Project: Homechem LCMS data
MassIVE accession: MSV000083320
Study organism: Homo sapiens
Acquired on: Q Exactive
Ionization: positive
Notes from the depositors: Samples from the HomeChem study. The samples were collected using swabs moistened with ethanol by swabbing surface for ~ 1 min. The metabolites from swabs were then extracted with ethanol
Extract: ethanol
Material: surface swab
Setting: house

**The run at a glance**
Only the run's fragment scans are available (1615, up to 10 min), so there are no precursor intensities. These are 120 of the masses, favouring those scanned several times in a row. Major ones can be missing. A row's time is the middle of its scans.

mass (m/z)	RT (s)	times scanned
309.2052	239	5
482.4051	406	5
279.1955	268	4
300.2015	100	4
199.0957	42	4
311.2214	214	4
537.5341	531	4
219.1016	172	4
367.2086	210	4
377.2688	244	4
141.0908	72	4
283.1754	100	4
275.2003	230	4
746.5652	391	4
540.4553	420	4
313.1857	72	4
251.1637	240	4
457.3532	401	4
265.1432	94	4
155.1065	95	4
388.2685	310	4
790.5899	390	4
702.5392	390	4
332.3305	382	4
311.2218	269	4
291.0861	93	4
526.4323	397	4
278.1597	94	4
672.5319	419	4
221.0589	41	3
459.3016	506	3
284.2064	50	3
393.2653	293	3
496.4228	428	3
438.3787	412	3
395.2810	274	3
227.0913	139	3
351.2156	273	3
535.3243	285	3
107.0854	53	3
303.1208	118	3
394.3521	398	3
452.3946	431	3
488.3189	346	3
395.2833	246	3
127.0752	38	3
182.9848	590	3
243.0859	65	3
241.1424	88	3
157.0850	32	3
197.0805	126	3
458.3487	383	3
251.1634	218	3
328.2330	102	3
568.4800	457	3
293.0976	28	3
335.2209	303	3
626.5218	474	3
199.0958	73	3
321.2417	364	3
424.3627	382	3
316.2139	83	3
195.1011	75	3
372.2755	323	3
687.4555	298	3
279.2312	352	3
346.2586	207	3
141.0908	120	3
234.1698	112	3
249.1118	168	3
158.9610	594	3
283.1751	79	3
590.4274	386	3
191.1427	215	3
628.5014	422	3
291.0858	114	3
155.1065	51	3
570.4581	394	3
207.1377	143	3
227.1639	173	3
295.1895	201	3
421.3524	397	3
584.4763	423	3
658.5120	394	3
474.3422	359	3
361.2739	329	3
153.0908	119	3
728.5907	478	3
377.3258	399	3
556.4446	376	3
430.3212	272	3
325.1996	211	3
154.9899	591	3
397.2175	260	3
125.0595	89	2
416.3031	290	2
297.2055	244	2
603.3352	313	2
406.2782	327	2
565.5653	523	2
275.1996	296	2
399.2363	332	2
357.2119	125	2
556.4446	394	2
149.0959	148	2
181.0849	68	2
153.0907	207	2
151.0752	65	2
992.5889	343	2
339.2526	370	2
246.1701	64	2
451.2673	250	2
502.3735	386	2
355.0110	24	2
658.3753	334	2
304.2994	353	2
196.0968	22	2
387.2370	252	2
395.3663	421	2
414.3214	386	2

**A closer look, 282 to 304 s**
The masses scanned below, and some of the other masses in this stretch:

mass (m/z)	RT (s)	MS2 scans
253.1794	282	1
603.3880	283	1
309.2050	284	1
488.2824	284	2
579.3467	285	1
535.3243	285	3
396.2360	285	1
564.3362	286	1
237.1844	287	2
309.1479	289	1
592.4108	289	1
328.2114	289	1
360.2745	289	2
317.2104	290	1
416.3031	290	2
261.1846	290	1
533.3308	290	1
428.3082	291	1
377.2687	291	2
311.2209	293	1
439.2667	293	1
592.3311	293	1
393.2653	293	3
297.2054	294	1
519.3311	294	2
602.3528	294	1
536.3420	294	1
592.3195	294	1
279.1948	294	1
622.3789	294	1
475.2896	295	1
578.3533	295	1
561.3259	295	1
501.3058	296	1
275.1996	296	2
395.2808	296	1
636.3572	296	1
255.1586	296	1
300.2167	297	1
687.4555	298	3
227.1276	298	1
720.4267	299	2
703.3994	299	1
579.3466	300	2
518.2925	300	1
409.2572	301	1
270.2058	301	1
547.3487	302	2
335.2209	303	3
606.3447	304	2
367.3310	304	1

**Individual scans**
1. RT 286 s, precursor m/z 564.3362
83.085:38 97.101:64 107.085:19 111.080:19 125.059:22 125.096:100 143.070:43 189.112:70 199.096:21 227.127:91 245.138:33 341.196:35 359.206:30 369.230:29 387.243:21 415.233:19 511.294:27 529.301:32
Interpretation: Ion formula probably C27H50NO11+.

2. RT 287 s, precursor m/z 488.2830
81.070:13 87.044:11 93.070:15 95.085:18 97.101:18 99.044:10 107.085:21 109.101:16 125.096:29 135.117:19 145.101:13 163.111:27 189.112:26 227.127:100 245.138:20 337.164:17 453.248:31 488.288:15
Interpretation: Fragments with one fitting formula: 135.117 C10H15+, 125.096 C8H13O+, 107.085 C8H11+, 97.101 C7H13+, 95.085 C7H11+. Ranked ion formulas (unconfirmed): C24H42NO9+, score 0.13. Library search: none.

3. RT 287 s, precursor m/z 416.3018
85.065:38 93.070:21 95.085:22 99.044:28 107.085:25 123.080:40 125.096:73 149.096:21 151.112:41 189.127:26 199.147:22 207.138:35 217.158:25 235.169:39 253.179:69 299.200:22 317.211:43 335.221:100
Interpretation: Fragments with one fitting formula: 151.112 C10H15O+, 125.096 C8H13O+, 123.080 C8H11O+, 99.044 C5H7O2+, 85.065 C5H9O+. Ranked ion formulas (unconfirmed): C22H42NO6+, score 0.25. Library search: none.

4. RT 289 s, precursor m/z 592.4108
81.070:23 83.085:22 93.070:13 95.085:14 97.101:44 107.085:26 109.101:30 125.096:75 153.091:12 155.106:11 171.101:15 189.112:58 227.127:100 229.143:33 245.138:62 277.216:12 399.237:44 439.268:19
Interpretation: Fragments with one fitting formula: 125.096 C8H13O+, 109.101 C8H13+, 107.085 C8H11+, 97.101 C7H13+, 81.070 C6H9+. Formula: undetermined. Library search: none.

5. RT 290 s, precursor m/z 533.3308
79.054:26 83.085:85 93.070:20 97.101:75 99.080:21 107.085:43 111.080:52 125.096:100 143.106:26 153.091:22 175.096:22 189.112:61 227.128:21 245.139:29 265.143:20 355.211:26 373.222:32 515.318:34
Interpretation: Ion formula probably C27H49O10+.

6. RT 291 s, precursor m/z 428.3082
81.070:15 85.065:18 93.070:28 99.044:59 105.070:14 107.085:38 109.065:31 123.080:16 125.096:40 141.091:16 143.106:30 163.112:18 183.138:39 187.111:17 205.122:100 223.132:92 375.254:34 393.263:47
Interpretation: Fragments with one fitting formula: 143.106 C8H15O2+, 125.096 C8H13O+, 109.065 C7H9O+, 107.085 C8H11+, 99.044 C5H7O2+. Formula: undetermined. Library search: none.

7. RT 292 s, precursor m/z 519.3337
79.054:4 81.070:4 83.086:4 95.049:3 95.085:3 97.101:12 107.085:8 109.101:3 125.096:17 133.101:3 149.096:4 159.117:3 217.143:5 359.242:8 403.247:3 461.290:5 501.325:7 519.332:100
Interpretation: Ranked ion formulas (unconfirmed): C27H51O7S+, score 0.58. If right, neutral C27H50O7S, [M+H]+. If C27H51O7S+: fragments: 359.242 C19H35O6+, 125.096 C8H13O+, 97.101 C7H13+. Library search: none.

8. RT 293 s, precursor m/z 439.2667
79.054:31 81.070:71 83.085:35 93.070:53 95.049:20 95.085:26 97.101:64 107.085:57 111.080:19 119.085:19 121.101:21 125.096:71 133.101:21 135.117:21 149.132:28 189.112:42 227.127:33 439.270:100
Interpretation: Ion formula probably C24H39O7+. Confidence 0.74.

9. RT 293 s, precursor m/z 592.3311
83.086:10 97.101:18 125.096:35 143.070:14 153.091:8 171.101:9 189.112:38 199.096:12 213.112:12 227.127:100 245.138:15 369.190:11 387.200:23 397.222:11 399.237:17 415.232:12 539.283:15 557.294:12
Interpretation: Neutral losses: H2O + NH3 to 557.294. Ion formula probably C28H50NO12+.

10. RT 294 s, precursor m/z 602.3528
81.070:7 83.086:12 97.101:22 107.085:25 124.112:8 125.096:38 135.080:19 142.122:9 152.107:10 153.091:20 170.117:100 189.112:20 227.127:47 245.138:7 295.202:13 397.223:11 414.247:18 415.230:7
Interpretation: Fragments: 227.127 C12H19O4+, 170.117 C9H16NO2+, 125.096 C8H13O+. Ion formula probably C30H52NO11+. Confidence 0.67.

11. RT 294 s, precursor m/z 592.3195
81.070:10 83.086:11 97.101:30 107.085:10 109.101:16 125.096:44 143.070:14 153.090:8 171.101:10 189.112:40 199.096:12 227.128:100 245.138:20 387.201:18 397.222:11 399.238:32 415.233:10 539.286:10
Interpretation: Fragments with one fitting formula: 143.070 C7H11O3+, 125.096 C8H13O+, 109.101 C8H13+, 97.101 C7H13+, 83.086 C6H11+. Formula: undetermined. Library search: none.

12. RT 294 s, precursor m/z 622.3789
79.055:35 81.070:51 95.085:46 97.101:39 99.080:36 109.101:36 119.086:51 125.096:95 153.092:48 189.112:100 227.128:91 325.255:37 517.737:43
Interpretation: C30H56NO12+; most likely C30H52O12 as [M+NH4]+. No structure assigned. This scan alone may not settle the call. Confidence 0.76.

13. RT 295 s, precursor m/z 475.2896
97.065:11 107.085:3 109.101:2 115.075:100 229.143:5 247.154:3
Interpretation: Assigned product ions: 115.075 C6H11O2+, 97.065 C6H9O+. Likely CC1OC(OC2CCC(OC3CCC(OC4CCC(O)OC4C)OC3C)OC2C)CCC1O (C24H42O9, [M+H]+). Confidence 0.72.
Ranked candidates for C24H42O9 [M+H]+:
  CC1OC(OC2CCC(OC3CCC(OC4CCC(O)OC4C)OC3C)OC2C)CCC1O 0.72
  not listed 0.28

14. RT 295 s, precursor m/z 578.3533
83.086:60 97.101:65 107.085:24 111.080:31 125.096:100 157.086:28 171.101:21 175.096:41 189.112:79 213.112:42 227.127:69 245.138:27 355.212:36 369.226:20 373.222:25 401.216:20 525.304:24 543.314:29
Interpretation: Neutral losses: H2O + NH3 to 543.314. Ion formula probably C28H52NO11+.

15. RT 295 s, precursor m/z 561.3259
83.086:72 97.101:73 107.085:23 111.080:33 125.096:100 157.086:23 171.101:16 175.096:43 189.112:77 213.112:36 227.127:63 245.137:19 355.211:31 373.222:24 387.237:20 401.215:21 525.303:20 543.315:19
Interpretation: Neutral losses: H2O to 543.315, 2 H2O to 525.303. Ion formula probably C28H49O11+.

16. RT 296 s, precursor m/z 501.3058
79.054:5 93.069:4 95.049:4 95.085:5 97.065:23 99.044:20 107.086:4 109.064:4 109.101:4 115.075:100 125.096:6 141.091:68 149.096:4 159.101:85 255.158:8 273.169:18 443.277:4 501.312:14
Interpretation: Ion formula probably C26H45O9+. This scan alone may not settle the call. Confidence 0.77.

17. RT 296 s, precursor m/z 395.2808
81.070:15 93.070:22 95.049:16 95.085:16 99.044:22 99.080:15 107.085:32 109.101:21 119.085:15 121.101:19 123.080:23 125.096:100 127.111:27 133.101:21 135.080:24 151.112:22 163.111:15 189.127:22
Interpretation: The ion is C23H39O5+. This scan alone may not settle the call. Confidence 0.93.

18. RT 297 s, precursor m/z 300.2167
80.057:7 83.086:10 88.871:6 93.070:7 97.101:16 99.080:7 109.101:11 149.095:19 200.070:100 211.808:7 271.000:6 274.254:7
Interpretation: Ion formula probably C16H30NO4+. This ion alone may not settle the call.

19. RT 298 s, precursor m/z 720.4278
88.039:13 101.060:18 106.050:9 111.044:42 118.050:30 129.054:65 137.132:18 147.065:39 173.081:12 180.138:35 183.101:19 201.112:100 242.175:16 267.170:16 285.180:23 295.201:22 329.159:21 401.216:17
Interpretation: Ion formula probably C34H62N3O13+. Confidence 0.64.

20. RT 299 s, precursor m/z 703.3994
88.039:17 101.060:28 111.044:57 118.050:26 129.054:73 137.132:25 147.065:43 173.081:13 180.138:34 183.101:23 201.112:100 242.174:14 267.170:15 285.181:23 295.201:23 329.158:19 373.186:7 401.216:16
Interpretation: Fragments with one fitting formula: 137.132 C10H17+, 129.054 C6H9O3+, 118.050 C4H8NO3+, 111.044 C6H7O2+, 101.060 C5H9O2+. Ranked ion formulas (unconfirmed): C34H59N2O13+, score 0.36. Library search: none.

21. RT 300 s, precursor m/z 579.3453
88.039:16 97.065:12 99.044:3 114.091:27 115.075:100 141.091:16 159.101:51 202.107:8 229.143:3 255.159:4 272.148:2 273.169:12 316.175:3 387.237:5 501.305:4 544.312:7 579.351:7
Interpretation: Fragments with one fitting formula: 159.101 C8H15O3+, 141.091 C8H13O2+, 115.075 C6H11O2+, 114.091 C6H12NO+, 88.039 C3H6NO2+. Formula: undetermined. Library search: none.

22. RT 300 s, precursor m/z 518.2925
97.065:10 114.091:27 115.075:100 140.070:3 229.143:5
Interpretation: Ion formula probably C23H45NNaO10+. This ion alone may not settle the call. Confidence 0.72.

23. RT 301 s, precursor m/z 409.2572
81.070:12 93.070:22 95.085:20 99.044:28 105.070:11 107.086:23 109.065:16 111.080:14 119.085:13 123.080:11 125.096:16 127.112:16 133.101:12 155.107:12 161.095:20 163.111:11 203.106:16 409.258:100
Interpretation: The ion is C23H37O6+. This scan alone may not settle the call. Confidence 0.92.

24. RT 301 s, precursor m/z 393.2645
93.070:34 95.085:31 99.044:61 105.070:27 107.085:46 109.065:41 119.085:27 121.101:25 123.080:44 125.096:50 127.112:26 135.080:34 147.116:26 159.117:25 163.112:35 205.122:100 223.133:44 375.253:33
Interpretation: Neutral losses: H2O to 375.253. Ranked ion formulas (unconfirmed): C23H37O5+, score 0.78. If C23H37O5+: fragments: 205.122 C13H17O2+, 125.096 C8H13O+, 107.085 C8H11+, 99.044 C5H7O2+. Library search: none. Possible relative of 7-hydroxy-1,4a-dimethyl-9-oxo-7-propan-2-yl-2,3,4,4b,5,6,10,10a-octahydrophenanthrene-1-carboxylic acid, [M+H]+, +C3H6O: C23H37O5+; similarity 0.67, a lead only.

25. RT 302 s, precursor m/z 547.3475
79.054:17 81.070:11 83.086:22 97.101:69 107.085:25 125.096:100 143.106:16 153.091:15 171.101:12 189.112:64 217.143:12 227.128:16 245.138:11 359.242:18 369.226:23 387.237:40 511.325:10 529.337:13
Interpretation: Neutral losses: H2O to 529.337, 2 H2O to 511.325. C28H51O10+; most likely C28H50O10 as [M+H]+. No structure assigned. Confidence 0.83.

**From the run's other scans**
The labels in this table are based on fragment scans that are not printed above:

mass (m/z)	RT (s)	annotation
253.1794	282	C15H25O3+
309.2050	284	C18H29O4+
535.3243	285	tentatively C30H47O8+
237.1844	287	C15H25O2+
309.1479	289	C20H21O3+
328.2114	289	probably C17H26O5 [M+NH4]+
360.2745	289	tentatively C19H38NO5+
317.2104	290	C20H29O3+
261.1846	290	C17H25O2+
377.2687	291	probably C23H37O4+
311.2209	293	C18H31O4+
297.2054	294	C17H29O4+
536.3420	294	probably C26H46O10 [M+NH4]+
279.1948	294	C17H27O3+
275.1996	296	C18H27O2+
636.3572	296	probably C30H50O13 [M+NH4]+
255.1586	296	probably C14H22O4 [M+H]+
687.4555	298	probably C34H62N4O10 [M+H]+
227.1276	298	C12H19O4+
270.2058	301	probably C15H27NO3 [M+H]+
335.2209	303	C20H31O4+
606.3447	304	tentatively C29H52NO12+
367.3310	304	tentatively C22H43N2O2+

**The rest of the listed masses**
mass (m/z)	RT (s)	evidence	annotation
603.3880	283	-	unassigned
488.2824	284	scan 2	unassigned
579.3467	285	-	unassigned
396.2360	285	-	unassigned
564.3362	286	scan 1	tentatively C27H50NO11+
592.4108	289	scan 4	unassigned
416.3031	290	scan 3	unassigned
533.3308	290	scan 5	tentatively C27H49O10+
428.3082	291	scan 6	unassigned
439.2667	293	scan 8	tentatively C24H39O7+
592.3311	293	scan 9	tentatively C28H50NO12+
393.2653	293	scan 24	unassigned
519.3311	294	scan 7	unassigned
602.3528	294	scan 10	tentatively C30H52NO11+
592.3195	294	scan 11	unassigned
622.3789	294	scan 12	probably C30H52O12 [M+NH4]+
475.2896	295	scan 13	likely CC1OC(OC2CCC(OC3CCC(OC4CCC(O)OC4C)OC3C)OC2C)CCC1O, C24H42O9 [M+H]+
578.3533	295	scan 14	tentatively C28H52NO11+
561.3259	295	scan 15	tentatively C28H49O11+
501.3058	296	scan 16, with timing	probably [M+H-H2O]+ of the molecule that gives 536.3420 (C26H46O10)
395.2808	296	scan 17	probably C23H39O5+
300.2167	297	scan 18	tentatively C16H30NO4+
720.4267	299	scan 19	tentatively C34H62N3O13+
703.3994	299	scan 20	unassigned
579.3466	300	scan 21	unassigned
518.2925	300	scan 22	tentatively C23H45NNaO10+
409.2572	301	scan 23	probably C23H37O6+
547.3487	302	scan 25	probably C28H50O10 [M+H]+

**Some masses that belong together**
- At 294 s, 2 masses probably come from one molecule, C26H46O10: 536.3420 [M+NH4]+ and 501.3058 [M+H-H2O]+.